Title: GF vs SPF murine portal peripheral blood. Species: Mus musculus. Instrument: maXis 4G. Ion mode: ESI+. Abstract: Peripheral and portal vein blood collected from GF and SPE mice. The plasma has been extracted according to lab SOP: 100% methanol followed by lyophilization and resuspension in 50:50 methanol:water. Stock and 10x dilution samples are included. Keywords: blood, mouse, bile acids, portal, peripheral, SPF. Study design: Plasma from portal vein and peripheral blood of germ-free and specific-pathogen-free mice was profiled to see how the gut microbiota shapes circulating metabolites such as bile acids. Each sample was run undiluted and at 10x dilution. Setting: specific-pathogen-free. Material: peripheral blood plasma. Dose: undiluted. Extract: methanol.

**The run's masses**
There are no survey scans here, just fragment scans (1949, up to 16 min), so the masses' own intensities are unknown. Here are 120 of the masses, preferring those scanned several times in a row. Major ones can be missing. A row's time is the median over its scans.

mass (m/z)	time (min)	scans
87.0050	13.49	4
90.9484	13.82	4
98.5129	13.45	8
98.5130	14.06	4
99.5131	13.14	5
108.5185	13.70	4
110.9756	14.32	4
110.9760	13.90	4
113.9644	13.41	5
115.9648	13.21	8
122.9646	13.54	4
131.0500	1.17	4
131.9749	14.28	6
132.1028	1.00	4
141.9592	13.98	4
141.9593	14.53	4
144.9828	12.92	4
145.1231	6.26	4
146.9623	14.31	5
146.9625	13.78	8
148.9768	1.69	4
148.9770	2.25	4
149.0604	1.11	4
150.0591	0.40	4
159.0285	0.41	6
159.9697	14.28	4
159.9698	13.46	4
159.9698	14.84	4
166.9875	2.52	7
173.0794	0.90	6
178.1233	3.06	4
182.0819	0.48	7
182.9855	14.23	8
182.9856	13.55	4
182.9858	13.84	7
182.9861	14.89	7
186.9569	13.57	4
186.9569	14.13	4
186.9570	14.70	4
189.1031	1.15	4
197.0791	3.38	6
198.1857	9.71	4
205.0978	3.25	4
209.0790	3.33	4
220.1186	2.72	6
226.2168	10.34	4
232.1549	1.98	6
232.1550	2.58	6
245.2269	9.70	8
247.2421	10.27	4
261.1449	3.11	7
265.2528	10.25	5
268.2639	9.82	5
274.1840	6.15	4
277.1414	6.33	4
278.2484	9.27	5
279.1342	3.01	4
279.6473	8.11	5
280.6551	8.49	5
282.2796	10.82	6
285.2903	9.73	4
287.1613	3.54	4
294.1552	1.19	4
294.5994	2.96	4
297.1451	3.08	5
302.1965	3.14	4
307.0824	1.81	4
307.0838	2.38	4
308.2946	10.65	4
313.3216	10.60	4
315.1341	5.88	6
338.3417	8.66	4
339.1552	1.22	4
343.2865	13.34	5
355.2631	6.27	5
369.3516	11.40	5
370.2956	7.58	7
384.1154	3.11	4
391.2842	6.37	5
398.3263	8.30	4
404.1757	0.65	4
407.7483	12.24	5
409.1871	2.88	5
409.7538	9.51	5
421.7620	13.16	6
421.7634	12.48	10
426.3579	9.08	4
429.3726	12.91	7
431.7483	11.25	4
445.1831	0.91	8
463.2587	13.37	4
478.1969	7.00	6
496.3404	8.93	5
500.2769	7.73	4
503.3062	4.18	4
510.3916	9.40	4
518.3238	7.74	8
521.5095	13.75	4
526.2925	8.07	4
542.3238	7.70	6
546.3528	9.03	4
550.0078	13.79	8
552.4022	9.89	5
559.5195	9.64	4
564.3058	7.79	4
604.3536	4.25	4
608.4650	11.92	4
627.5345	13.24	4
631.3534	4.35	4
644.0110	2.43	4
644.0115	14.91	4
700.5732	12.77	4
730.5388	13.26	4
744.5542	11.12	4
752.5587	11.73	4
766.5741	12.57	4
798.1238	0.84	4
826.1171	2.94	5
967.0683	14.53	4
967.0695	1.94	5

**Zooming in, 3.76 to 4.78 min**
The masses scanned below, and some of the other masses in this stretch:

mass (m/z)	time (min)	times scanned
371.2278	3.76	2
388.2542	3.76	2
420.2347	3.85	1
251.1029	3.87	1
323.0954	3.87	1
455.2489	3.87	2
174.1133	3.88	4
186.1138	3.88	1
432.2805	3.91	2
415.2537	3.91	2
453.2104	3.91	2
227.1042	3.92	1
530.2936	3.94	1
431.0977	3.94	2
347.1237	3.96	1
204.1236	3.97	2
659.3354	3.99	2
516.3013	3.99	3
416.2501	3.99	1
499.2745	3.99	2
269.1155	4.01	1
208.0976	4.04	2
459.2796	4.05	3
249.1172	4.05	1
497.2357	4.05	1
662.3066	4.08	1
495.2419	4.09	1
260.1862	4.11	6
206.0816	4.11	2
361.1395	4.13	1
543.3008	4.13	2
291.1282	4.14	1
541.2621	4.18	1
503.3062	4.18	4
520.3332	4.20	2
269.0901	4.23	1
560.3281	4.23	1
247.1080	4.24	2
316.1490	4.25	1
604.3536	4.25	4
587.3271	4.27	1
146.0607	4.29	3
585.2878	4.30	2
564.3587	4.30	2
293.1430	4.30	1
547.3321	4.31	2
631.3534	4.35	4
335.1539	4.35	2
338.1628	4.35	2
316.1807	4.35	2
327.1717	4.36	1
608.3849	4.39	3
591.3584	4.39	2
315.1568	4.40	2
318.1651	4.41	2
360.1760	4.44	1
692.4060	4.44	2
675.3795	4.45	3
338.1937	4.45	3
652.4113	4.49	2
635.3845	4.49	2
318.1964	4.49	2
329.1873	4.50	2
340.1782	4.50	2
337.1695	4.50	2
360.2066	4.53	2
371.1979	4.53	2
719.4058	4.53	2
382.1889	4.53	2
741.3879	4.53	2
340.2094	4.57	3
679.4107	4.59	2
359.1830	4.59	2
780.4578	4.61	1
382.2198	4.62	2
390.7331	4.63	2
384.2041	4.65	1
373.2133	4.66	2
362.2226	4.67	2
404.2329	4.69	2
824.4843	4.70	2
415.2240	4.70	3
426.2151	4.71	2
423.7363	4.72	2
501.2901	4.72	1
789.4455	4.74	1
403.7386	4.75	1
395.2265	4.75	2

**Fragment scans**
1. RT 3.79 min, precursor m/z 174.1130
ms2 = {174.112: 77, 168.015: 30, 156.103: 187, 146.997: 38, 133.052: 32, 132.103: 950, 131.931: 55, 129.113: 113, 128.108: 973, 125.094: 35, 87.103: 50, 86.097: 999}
Level 2: N-acetyl-l-leucine | C8H15NO3 | [M+H]+ | CC(=O)NC(CC(C)C)C(=O)O Isomers are not excluded.
Peak formulas, by exact mass: m/z 174.112 C8H16NO3+ (precursor); m/z 156.103 C8H14NO2+ (H2O lost); m/z 132.103 C6H14NO2+ (C2H2O lost); m/z 128.108 C7H14NO+ (CH2O2 lost); m/z 86.097 C5H12N+ (C3H4O3 lost)

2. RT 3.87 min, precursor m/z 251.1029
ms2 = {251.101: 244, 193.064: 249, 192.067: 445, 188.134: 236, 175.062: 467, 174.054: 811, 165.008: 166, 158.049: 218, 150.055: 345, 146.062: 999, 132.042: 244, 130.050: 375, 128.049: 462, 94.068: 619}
[M+H]+ of C12H14N2O4; a weak lead is 2-acetamido-4-(2-aminophenyl)-4-oxobutanoic acid, CC(=O)NC(CC(=O)c1ccccc1N)C(=O)O or something close to it.

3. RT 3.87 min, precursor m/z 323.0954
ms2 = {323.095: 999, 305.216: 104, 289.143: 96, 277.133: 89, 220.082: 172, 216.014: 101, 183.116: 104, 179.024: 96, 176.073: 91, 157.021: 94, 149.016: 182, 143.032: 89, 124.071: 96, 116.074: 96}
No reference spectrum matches. Formula: undetermined. Precursor loses C6H12O6 to 143.032.

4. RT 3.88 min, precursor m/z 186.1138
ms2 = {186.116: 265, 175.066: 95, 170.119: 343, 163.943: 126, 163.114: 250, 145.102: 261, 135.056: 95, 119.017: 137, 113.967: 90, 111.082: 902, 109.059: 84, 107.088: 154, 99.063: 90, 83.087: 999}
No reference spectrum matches. Formula: undetermined. Precursor loses C2H5NO2 to 111.082.

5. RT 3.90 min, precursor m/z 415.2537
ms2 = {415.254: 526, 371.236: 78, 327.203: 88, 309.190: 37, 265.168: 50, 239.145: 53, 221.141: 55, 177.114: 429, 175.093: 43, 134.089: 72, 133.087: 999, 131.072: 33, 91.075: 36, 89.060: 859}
[M+H]+ of Nonaethylene glycol (C18H38O10); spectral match. OCCOCCOCCOCCOCCOCCOCCOCCOCCO.
Peak formulas, by exact mass: m/z 415.254 C18H39O10+ (precursor); m/z 327.203 C14H31O8+ (piece *OCCOCCOCCOCCOCCOCCOCCO); m/z 177.114 C8H17O4+ (piece *CCOCCOCCOCCO); m/z 133.087 C6H13O3+ (piece *CCOCCOCCO); m/z 131.072 C6H11O3+; m/z 91.075 C4H11O2+ (piece *CCOCCO); m/z 89.060 C4H9O2+ (piece *CCOCCO)

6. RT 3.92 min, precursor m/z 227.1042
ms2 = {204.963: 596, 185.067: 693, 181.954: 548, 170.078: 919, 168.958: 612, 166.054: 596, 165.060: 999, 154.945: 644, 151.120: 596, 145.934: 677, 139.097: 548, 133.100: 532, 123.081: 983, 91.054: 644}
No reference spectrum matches. Formula: undetermined. Fragments with one fitting formula: 123.081 C8H11O+, 91.054 C7H7+. Possible markers: 91.054 (benzyl or tropylium).

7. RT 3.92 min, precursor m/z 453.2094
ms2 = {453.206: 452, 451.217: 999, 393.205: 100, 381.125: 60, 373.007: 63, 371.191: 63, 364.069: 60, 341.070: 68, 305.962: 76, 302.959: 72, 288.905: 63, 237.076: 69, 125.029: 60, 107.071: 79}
Elutes with scan 5, and the two masses fit one molecule, C18H38O10, as [M+H]+ there and [M+K]+ here. That would make the ion C18H38KO10+.

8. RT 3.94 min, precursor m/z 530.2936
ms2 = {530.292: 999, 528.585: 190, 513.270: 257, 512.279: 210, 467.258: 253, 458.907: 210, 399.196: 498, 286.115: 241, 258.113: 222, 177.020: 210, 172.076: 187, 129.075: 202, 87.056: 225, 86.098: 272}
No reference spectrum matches. Formula: undetermined. Precursor loses NH3 to 513.270. Fragments with one fitting formula: 87.056 C3H7N2O+, 86.098 C5H12N+. Possible markers: 86.098 (leucine or isoleucine immonium).

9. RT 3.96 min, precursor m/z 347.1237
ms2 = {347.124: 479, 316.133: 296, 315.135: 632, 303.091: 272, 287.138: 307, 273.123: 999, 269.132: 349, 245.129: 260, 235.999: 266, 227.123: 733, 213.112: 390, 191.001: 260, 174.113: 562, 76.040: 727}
Best ion formula, uncertain: C17H19N2O6+. This scan alone may not settle the call.

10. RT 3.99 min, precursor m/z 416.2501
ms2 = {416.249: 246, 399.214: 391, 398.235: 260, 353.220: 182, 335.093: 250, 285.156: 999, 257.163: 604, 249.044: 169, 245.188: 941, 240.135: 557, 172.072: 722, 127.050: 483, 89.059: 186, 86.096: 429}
Best ion formula, uncertain: C18H34N5O6+.
Peak formulas, by exact mass: m/z 416.249 C18H34N5O6+ (precursor); m/z 353.220 C17H29N4O4+ (CH5NO2 lost); m/z 285.156 C12H21N4O4+ (C6H13NO2 lost); m/z 257.163 C11H21N4O3+ (C7H13NO3 lost); m/z 245.188 C12H25N2O3+ (C6H9N3O3 lost); m/z 240.135 C11H18N3O3+ (C7H16N2O3 lost); m/z 172.072 C6H10N3O3+; m/z 89.059 C4H9O2+

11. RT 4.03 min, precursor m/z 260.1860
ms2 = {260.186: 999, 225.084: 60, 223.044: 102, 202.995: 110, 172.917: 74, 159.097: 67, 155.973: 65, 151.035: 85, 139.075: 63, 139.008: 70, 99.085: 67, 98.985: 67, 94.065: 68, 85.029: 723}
Composition C13H26NO4+; not identified further.
Peak formulas, by exact mass: m/z 260.186 C13H26NO4+ (precursor); m/z 139.075 C8H11O2+; m/z 94.065 C6H8N+; m/z 85.029 C4H5O2+ (C9H21NO2 lost)

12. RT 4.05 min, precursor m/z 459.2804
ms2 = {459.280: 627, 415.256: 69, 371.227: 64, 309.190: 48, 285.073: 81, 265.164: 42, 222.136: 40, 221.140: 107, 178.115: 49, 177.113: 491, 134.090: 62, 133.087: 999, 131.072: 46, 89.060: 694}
C20H42O11, [M+H]+: decaethylene glycol or an isomer (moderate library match). OCCOCCOCCOCCOCCOCCOCCOCCOCCOCCO.
Peak formulas, by exact mass: m/z 459.280 C20H43O11+ (precursor); m/z 415.256 C18H39O10+ (C2H4O lost); m/z 221.140 C10H21O5+; m/z 177.113 C8H17O4+; m/z 133.087 C6H13O3+; m/z 131.072 C6H11O3+; m/z 89.060 C4H9O2+

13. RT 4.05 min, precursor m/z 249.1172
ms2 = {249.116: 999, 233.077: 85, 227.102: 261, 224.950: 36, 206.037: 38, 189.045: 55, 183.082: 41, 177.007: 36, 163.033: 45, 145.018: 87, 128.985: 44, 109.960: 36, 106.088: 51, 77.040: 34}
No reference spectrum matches. Formula: undetermined.

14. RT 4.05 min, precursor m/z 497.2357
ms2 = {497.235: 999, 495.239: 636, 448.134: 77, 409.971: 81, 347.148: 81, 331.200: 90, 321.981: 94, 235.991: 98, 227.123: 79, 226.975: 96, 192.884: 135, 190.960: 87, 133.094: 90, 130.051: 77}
Appears at about the same time as scan 12, and together they fit one molecule, C20H42O11, as [M+H]+ there and [M+K]+ here. Without that clue: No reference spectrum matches. Formula: undetermined. Fragments with one fitting formula: 130.051 C5H8NO3+.

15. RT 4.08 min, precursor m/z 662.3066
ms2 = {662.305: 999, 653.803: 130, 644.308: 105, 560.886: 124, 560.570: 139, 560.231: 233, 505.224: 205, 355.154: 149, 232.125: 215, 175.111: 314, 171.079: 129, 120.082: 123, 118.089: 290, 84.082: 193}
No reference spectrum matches. Formula: undetermined. Fragments with one fitting formula: 120.082 C8H10N+, 84.082 C5H10N+. Possible markers: 120.082 (phenylalanine immonium), 84.082 (lysine or pipecolate immonium).

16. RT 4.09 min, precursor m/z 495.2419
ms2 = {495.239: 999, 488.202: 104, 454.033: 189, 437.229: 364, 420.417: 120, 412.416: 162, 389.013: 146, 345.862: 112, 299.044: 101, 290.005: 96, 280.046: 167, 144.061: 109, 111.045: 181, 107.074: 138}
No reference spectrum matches. Formula: undetermined. Fragments with one fitting formula: 111.045 C6H7O2+.

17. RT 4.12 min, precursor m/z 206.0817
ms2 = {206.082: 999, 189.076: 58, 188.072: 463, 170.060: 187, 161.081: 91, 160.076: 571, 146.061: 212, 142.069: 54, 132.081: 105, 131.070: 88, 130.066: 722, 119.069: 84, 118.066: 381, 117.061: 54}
[M+H]+, C11H11NO3, O=C(O)C(O)Cc1c[nH]c2ccccc12, Indolelactic acid [level 2].
Peak formulas, by exact mass: m/z 206.082 C11H12NO3+ (precursor); m/z 188.072 C11H10NO2+ (H2O lost); m/z 170.060 C11H8NO+ (2 H2O lost); m/z 160.076 C10H10NO+ (CH2O2 lost); m/z 146.061 C9H8NO+ (C2H4O2 lost); m/z 132.081 C9H10N+ (piece *Cc1c[nH]c2ccccc12); m/z 130.066 C9H8N+ indolylmethyl (quinolinium); m/z 118.066 C8H8N+ (piece *c1c[nH]c2ccccc12)

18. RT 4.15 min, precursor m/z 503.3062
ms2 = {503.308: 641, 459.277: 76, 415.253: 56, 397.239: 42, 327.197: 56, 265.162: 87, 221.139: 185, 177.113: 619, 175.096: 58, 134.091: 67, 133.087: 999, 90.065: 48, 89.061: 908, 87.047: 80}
Neutral formula C22H46O12 ([M+H]+); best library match undecaethylene glycol, SMILES OCCOCCOCCOCCOCCOCCOCCOCCOCCOCCOCCO.
Peak formulas, by exact mass: m/z 503.308 C22H47O12+ (precursor); m/z 221.139 C10H21O5+ (piece *CCOCCOCCOCCOCCO); m/z 177.113 C8H17O4+ (piece *CCOCCOCCOCCO); m/z 175.096 C8H15O4+; m/z 133.087 C6H13O3+ (piece *CCOCCOCCO); m/z 89.061 C4H9O2+ (piece *CCOCCO)

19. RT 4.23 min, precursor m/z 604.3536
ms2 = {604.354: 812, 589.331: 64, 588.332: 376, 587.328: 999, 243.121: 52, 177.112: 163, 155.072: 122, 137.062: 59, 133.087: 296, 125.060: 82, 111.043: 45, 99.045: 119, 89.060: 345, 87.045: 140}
Likely formula C26H50O14 ([M+NH4]+, ion C26H54NO14+).
Peak formulas, by exact mass: m/z 604.354 C26H54NO14+ (precursor); m/z 587.328 C26H51O14+ (NH3 lost); m/z 177.112 C8H17O4+; m/z 155.072 C8H11O3+; m/z 133.087 C6H13O3+; m/z 125.060 C7H9O2+; m/z 99.045 C5H7O2+; m/z 89.060 C4H9O2+; m/z 87.045 C4H7O2+

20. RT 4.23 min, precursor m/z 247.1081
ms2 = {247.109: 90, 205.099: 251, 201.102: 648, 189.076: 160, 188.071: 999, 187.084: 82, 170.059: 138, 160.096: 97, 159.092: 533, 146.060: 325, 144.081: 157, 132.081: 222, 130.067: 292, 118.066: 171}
C13H14N2O3, seen as [M+H]+. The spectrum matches N-Acetyltryptophan, CC(O)=NC(Cc1c[nH]c2ccccc12)C(=O)O (MSI level 2).
Peak formulas, by exact mass: m/z 247.109 C13H15N2O3+ (precursor); m/z 188.071 C11H10NO2+ (piece *C(Cc1c[nH]c2ccccc12)C(=O)O); m/z 159.092 C10H11N2+ tryptophan immonium; m/z 146.060 C9H8NO+ (C4H7NO2 lost); m/z 144.081 C10H10N+ (C3H5NO3 lost); m/z 132.081 C9H10N+ (piece *Cc1c[nH]c2ccccc12); m/z 130.067 C9H8N+ indolylmethyl (quinolinium); m/z 118.066 C8H8N+ (piece *c1c[nH]c2ccccc12)

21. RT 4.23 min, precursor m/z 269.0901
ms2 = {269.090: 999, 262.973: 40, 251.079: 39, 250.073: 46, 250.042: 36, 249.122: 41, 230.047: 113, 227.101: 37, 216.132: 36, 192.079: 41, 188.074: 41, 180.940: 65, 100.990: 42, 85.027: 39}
Appears at about the same time as scan 20, and the two masses fit one molecule, C13H14N2O3, as [M+H]+ there and [M+Na]+ here. So this ion is probably C13H14N2NaO3+.

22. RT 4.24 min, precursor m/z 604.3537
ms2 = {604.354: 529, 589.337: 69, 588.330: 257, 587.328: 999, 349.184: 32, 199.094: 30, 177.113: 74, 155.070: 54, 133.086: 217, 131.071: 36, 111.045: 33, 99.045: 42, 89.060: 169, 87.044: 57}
Likely formula C26H50O14 ([M+NH4]+, ion C26H54NO14+).
Peak formulas, by exact mass: m/z 604.354 C26H54NO14+ (precursor); m/z 587.328 C26H51O14+ (NH3 lost); m/z 177.113 C8H17O4+; m/z 155.070 C8H11O3+; m/z 133.086 C6H13O3+; m/z 99.045 C5H7O2+; m/z 89.060 C4H9O2+; m/z 87.044 C4H7O2+

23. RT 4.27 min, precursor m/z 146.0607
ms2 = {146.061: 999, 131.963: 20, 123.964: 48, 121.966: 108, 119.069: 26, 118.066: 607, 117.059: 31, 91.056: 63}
Best ion formula, uncertain: C9H8NO+. This scan alone may not settle the call.
Peak formulas, by exact mass: m/z 146.061 C9H8NO+ (precursor); m/z 118.066 C8H8N+ (CO lost); m/z 91.056 C7H7+ (C2HNO lost)

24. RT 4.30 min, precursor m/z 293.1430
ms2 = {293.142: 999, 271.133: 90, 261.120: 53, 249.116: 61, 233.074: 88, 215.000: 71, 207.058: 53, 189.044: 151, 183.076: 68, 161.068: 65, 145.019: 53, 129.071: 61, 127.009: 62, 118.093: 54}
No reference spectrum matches. Formula: undetermined. Fragments with one fitting formula: 129.071 C10H9+.

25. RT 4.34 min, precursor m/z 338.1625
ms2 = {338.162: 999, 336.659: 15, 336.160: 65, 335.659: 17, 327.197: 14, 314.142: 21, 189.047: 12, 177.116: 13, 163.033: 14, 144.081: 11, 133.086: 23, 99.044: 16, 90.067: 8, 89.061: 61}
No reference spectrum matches. Formula: undetermined. Fragments with one fitting formula: 144.081 C10H10N+, 99.044 C5H7O2+.

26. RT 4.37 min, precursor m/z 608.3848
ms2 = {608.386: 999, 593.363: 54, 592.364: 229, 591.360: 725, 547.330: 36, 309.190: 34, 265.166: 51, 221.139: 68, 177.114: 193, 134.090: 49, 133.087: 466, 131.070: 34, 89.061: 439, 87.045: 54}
Likely HO-PEG13-OH, OCCOCCOCCOCCOCCOCCOCCOCCOCCOCCOCCOCCOCCO (C26H54O14, [M+NH4]+).
Peak formulas, by exact mass: m/z 608.386 C26H58NO14+ (precursor); m/z 591.360 C26H55O14+ (NH3 lost); m/z 265.166 C12H25O6+ (piece *CCOCCOCCOCCOCCOCCO); m/z 221.139 C10H21O5+ (piece *CCOCCOCCOCCOCCO); m/z 177.114 C8H17O4+ (piece *CCOCCOCCOCCO); m/z 133.087 C6H13O3+ (piece *CCOCCOCCO); m/z 131.070 C6H11O3+; m/z 89.061 C4H9O2+ (piece *CCOCCO); m/z 87.045 C4H7O2+
Candidates for C26H54O14 [M+NH4]+, with the chance of each: HO-PEG13-OH, OCCOCCOCCOCCOCCOCCOCCOCCOCCOCCOCCOCCOCCO 0.86; other 0.14

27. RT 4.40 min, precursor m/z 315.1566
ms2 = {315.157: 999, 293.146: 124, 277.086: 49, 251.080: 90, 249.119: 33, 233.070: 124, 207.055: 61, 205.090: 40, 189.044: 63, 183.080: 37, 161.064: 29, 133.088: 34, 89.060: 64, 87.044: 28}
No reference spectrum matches. Formula: undetermined. Fragments with one fitting formula: 89.060 C4H9O2+, 87.044 C4H7O2+. Possible markers: 89.060 (polyethylene glycol unit).

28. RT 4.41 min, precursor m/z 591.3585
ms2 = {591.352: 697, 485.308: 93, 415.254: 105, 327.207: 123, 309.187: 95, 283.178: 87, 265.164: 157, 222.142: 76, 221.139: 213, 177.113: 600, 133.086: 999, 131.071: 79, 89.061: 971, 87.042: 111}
Elutes with scan 26, and the two masses fit one molecule, C26H54O14, as [M+NH4]+ there and [M+H]+ here. Formula C26H54O14, ion [M+H]+. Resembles HO-PEG13-OH (C(COCCOCCOCCOCCOCCOCCOCCOCCOCCO)OCCOCCOCCO) but not peak for peak; possibly an isomer.
Peak formulas, by exact mass: m/z 221.139 C10H21O5+; m/z 177.113 C8H17O4+; m/z 133.086 C6H13O3+; m/z 131.071 C6H11O3+; m/z 89.061 C4H9O2+

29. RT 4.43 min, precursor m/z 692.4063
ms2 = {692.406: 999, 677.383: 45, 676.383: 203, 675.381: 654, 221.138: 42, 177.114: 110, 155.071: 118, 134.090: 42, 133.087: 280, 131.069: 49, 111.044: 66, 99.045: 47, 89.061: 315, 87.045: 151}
Likely formula C30H58O16 ([M+NH4]+, ion C30H62NO16+).
Peak formulas, by exact mass: m/z 692.406 C30H62NO16+ (precursor); m/z 675.381 C30H59O16+ (NH3 lost); m/z 177.114 C8H17O4+; m/z 155.071 C8H11O3+; m/z 133.087 C6H13O3+; m/z 111.044 C6H7O2+; m/z 99.045 C5H7O2+; m/z 89.061 C4H9O2+; m/z 87.045 C4H7O2+
Candidates for C30H58O16 [M+NH4]+, with the chance of each: OCCOCCOCCOCCOCCOCCOC1COC2C(OCCOCCOCCOCCOCCOCCO)COC12 (in silico) 0.08; O=C(O)CCCCC(=O)OCCOCCOCCOCCOCCOCCOCCOCCOCCOCCOCCOCCO 0.04; O=C(CCCCC(=O)OCCOCCOCCOCCOCCOCCO)OCCOCCOCCOCCOCCOCCO (in silico) 0.03; other 0.85

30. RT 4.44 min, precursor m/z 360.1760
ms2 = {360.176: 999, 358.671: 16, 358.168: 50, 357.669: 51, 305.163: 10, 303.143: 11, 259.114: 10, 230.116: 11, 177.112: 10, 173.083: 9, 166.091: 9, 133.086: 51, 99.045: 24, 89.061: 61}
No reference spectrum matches. Formula: undetermined. Fragments with one fitting formula: 99.045 C5H7O2+.

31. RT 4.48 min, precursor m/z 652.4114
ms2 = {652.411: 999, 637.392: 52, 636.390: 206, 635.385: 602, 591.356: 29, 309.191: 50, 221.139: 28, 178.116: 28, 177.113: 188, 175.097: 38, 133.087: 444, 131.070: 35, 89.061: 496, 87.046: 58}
Tentative: HO-PEG14-OH (C28H58O15, [M+NH4]+), OCCOCCOCCOCCOCCOCCOCCOCCOCCOCCOCCOCCOCCOCCO, or a close isomer.
Peak formulas, by exact mass: m/z 652.411 C28H62NO15+ (precursor); m/z 635.385 C28H59O15+ (NH3 lost); m/z 221.139 C10H21O5+; m/z 177.113 C8H17O4+; m/z 175.097 C8H15O4+; m/z 133.087 C6H13O3+; m/z 131.070 C6H11O3+; m/z 89.061 C4H9O2+

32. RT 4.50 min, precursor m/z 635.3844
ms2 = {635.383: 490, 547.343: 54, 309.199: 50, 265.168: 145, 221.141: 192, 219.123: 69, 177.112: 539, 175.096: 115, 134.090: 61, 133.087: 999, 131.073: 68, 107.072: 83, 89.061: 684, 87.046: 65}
Comes out with scan 31, and together they fit one molecule, C28H58O15, as [M+NH4]+ there and [M+H]+ here. Likely HO-PEG14-OH, OCCOCCOCCOCCOCCOCCOCCOCCOCCOCCOCCOCCOCCOCCO (C28H58O15, [M+H]+). This scan alone may not settle the call.
Peak formulas, by exact mass: m/z 635.383 C28H59O15+ (precursor); m/z 175.096 C8H15O4+; m/z 133.087 C6H13O3+ (piece *CCOCCOCCO); m/z 89.061 C4H9O2+ (piece *CCOCCO)
Candidates for C28H58O15 [M+H]+, with the chance of each: HO-PEG14-OH, OCCOCCOCCOCCOCCOCCOCCOCCOCCOCCOCCOCCOCCOCCO 0.78; other 0.22

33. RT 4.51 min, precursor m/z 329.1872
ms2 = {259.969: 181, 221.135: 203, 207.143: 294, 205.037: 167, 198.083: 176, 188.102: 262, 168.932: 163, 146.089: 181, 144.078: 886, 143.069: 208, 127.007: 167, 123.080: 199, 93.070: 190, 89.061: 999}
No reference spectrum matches. Formula: undetermined. Fragments with one fitting formula: 93.070 C7H9+.

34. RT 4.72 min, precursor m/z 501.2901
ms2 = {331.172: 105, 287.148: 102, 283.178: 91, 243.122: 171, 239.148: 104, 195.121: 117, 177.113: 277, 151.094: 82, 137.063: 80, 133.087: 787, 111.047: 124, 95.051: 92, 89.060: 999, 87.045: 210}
Composition C22H45O12+; not identified further. This scan alone may not settle the call.
Peak formulas, by exact mass: m/z 283.178 C12H27O7+; m/z 177.113 C8H17O4+; m/z 133.087 C6H13O3+; m/z 89.060 C4H9O2+; m/z 87.045 C4H7O2+
Candidates for C22H44O12 [M+H]+, with the chance of each: COC(=O)CCOCCOCCOCCOCCOCCOCCOCCOCCOCCO 0.08; CC(=O)OCCOCCOCCOCCOCCOCCOCCOCCOCCOCCO (in silico) 0.03; other 0.89

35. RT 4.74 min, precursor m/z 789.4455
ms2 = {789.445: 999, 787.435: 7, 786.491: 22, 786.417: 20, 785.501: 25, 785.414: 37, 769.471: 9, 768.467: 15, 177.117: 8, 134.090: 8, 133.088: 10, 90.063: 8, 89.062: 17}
Best ion formula, uncertain: C34H70NaO18+. Another ion of the same compound would help confirm this.

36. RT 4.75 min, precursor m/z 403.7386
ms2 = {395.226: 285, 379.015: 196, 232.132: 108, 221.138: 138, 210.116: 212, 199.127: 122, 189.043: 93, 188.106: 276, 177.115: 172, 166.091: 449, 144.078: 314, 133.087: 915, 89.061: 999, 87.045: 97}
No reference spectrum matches. Formula: undetermined. Fragments with one fitting formula: 133.087 C6H13O3+, 89.061 C4H9O2+, 87.045 C4H7O2+. Possible markers: 133.087 (polyethylene glycol unit), 89.061 (polyethylene glycol unit).

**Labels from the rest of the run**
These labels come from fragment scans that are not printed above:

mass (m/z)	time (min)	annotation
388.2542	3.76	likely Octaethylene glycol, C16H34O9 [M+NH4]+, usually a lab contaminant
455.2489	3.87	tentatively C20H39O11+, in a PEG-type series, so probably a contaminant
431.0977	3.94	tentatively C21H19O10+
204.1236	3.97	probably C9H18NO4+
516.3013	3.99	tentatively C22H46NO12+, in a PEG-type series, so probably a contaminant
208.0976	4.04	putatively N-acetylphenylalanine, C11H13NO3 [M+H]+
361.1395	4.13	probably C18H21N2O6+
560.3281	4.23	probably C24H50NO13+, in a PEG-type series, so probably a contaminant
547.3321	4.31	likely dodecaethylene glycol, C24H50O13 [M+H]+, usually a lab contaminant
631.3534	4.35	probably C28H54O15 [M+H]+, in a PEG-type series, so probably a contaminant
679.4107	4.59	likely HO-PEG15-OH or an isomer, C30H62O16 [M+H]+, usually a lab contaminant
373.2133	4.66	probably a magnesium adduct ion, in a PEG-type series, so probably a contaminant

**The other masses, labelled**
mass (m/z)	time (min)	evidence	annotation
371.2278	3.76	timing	probably [M+H]+ of the molecule that gives 388.2542 (likely Octaethylene glycol), usually a lab contaminant
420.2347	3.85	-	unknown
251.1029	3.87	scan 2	tentatively 2-acetamido-4-(2-aminophenyl)-4-oxobutanoic acid or an isomer, C12H14N2O4 [M+H]+
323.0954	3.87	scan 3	unknown
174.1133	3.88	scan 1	putatively N-acetyl-l-leucine or an isomer, C8H15NO3 [M+H]+
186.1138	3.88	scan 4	unknown
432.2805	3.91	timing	probably [M+NH4]+ of the molecule that gives 415.2537 (putatively Nonaethylene glycol), usually a lab contaminant
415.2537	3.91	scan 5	putatively Nonaethylene glycol, C18H38O10 [M+H]+, usually a lab contaminant
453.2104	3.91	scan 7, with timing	probably [M+K]+ of the molecule that gives 415.2537 (putatively Nonaethylene glycol), usually a lab contaminant
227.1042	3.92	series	likely an ethoxylated polymer, one of a series 44.026 Da apart in neutral mass
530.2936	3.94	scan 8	unknown
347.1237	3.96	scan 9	tentatively C17H19N2O6+
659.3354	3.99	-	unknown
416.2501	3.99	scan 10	tentatively C18H34N5O6+
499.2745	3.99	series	likely an ethoxylated polymer, one of a series 44.026 Da apart in neutral mass
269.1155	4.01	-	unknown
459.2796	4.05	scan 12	tentatively decaethylene glycol or an isomer, C20H42O11 [M+H]+, usually a lab contaminant
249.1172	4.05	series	likely an ethoxylated polymer, one of a series 44.026 Da apart in neutral mass
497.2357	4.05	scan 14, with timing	probably [M+K]+ of the molecule that gives 459.2796 (tentatively decaethylene glycol or an isomer), usually a lab contaminant
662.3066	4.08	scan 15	unknown
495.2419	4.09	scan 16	unknown
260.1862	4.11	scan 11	C13H26NO4+
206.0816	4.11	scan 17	putatively Indolelactic acid, C11H11NO3 [M+H]+
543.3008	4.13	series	likely an ethoxylated polymer, one of a series 44.026 Da apart in neutral mass
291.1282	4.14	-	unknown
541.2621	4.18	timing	probably [M+K]+ of the molecule that gives 503.3062 (putatively undecaethylene glycol), usually a lab contaminant
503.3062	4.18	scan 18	putatively undecaethylene glycol, C22H46O12 [M+H]+, usually a lab contaminant
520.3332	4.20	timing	probably [M+NH4]+ of the molecule that gives 503.3062 (putatively undecaethylene glycol), usually a lab contaminant
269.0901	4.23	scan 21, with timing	probably [M+Na]+ of the molecule that gives 247.1080 (putatively N-Acetyltryptophan)
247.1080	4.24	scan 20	putatively N-Acetyltryptophan, C13H14N2O3 [M+H]+
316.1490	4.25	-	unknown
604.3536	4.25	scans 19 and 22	probably C26H50O14 [M+NH4]+, in a PEG-type series, so probably a contaminant
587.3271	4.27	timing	probably [M+H]+ of the molecule that gives 604.3536 (C26H50O14), in a PEG-type series, so probably a contaminant
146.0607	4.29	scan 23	tentatively C9H8NO+
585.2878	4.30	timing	probably [M+K]+ of the molecule that gives 547.3321 (likely dodecaethylene glycol), usually a lab contaminant
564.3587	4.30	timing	probably [M+NH4]+ of the molecule that gives 547.3321 (likely dodecaethylene glycol), usually a lab contaminant
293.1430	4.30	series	likely an ethoxylated polymer, one of a series 44.026 Da apart in neutral mass
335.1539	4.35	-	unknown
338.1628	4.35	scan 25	unknown
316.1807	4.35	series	likely an ethoxylated polymer, one of a series 44.026 Da apart in neutral mass
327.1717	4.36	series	likely an ethoxylated polymer, one of a series 44.026 Da apart in neutral mass
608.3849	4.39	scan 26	likely HO-PEG13-OH, C26H54O14 [M+NH4]+, usually a lab contaminant
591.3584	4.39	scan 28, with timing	probably [M+H]+ of the molecule that gives 608.3849 (likely HO-PEG13-OH), usually a lab contaminant
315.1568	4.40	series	likely an ethoxylated polymer, one of a series 44.026 Da apart in neutral mass
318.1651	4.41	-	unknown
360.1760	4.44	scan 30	unknown
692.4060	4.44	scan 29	probably C30H58O16 [M+NH4]+, in a PEG-type series, so probably a contaminant
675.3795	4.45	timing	probably [M+H]+ of the molecule that gives 692.4060 (C30H58O16), in a PEG-type series, so probably a contaminant
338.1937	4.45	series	likely an ethoxylated polymer, one of a series 44.026 Da apart in neutral mass
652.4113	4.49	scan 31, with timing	probably [M+NH4]+ of the molecule that gives 635.3845 (likely HO-PEG14-OH), usually a lab contaminant
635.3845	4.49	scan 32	likely HO-PEG14-OH, C28H58O15 [M+H]+, usually a lab contaminant
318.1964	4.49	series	likely an ethoxylated polymer, one of a series 44.026 Da apart in neutral mass
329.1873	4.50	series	likely an ethoxylated polymer, one of a series 44.026 Da apart in neutral mass
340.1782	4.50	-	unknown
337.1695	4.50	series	likely an ethoxylated polymer, one of a series 44.026 Da apart in neutral mass
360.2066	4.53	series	likely an ethoxylated polymer, one of a series 44.026 Da apart in neutral mass
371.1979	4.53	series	likely an ethoxylated polymer, one of a series 44.026 Da apart in neutral mass
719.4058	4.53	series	likely an ethoxylated polymer, one of a series 44.026 Da apart in neutral mass
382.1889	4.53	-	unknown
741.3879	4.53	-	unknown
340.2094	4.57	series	likely an ethoxylated polymer, one of a series 44.026 Da apart in neutral mass
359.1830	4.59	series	likely an ethoxylated polymer, one of a series 44.026 Da apart in neutral mass
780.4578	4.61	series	likely an ethoxylated polymer, one of a series 44.026 Da apart in neutral mass
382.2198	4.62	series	likely an ethoxylated polymer, one of a series 44.026 Da apart in neutral mass
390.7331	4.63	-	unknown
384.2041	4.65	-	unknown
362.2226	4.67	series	likely an ethoxylated polymer, one of a series 44.026 Da apart in neutral mass
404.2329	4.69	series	likely an ethoxylated polymer, one of a series 44.026 Da apart in neutral mass
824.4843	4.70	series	likely an ethoxylated polymer, one of a series 44.026 Da apart in neutral mass
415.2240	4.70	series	likely an ethoxylated polymer, one of a series 44.026 Da apart in neutral mass
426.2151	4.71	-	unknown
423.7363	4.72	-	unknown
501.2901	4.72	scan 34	probably C22H45O12+
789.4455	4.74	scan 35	tentatively C34H70NaO18+
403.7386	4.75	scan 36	unknown
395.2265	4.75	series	likely an ethoxylated polymer, one of a series 44.026 Da apart in neutral mass

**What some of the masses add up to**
- At 3.76 min, 2 masses probably come from one molecule, likely Octaethylene glycol (C16H34O9), usually a lab contaminant: 388.2542 [M+NH4]+ and 371.2278 [M+H]+.
- At 3.91 min, 3 masses probably come from one molecule, putatively Nonaethylene glycol (C18H38O10), usually a lab contaminant: 415.2537 [M+H]+, 432.2805 [M+NH4]+ and 453.2104 [M+K]+.
- At 4.05 min, 2 masses probably come from one molecule, tentatively decaethylene glycol or an isomer (C20H42O11), usually a lab contaminant: 459.2796 [M+H]+ and 497.2357 [M+K]+.
- At 4.18 min, 3 masses probably come from one molecule, putatively undecaethylene glycol (C22H46O12), usually a lab contaminant: 503.3062 [M+H]+, 520.3332 [M+NH4]+ and 541.2621 [M+K]+.
- At 4.24 min, 2 masses probably come from one molecule, putatively N-Acetyltryptophan (C13H14N2O3): 247.1080 [M+H]+ and 269.0901 [M+Na]+.
- At 4.25 min, 2 masses probably come from one molecule, C26H50O14, in a PEG-type series, so probably a contaminant: 604.3536 [M+NH4]+ and 587.3271 [M+H]+.
- At 4.31 min, 3 masses probably come from one molecule, likely dodecaethylene glycol (C24H50O13), usually a lab contaminant: 547.3321 [M+H]+, 564.3587 [M+NH4]+ and 585.2878 [M+K]+.
- At 4.39 min, 2 masses probably come from one molecule, likely HO-PEG13-OH (C26H54O14), usually a lab contaminant: 608.3849 [M+NH4]+ and 591.3584 [M+H]+.
- At 4.44 min, 2 masses probably come from one molecule, C30H58O16, in a PEG-type series, so probably a contaminant: 692.4060 [M+NH4]+ and 675.3795 [M+H]+.
- At 4.49 min, 2 masses probably come from one molecule, likely HO-PEG14-OH (C28H58O15), usually a lab contaminant: 635.3845 [M+H]+ and 652.4113 [M+NH4]+.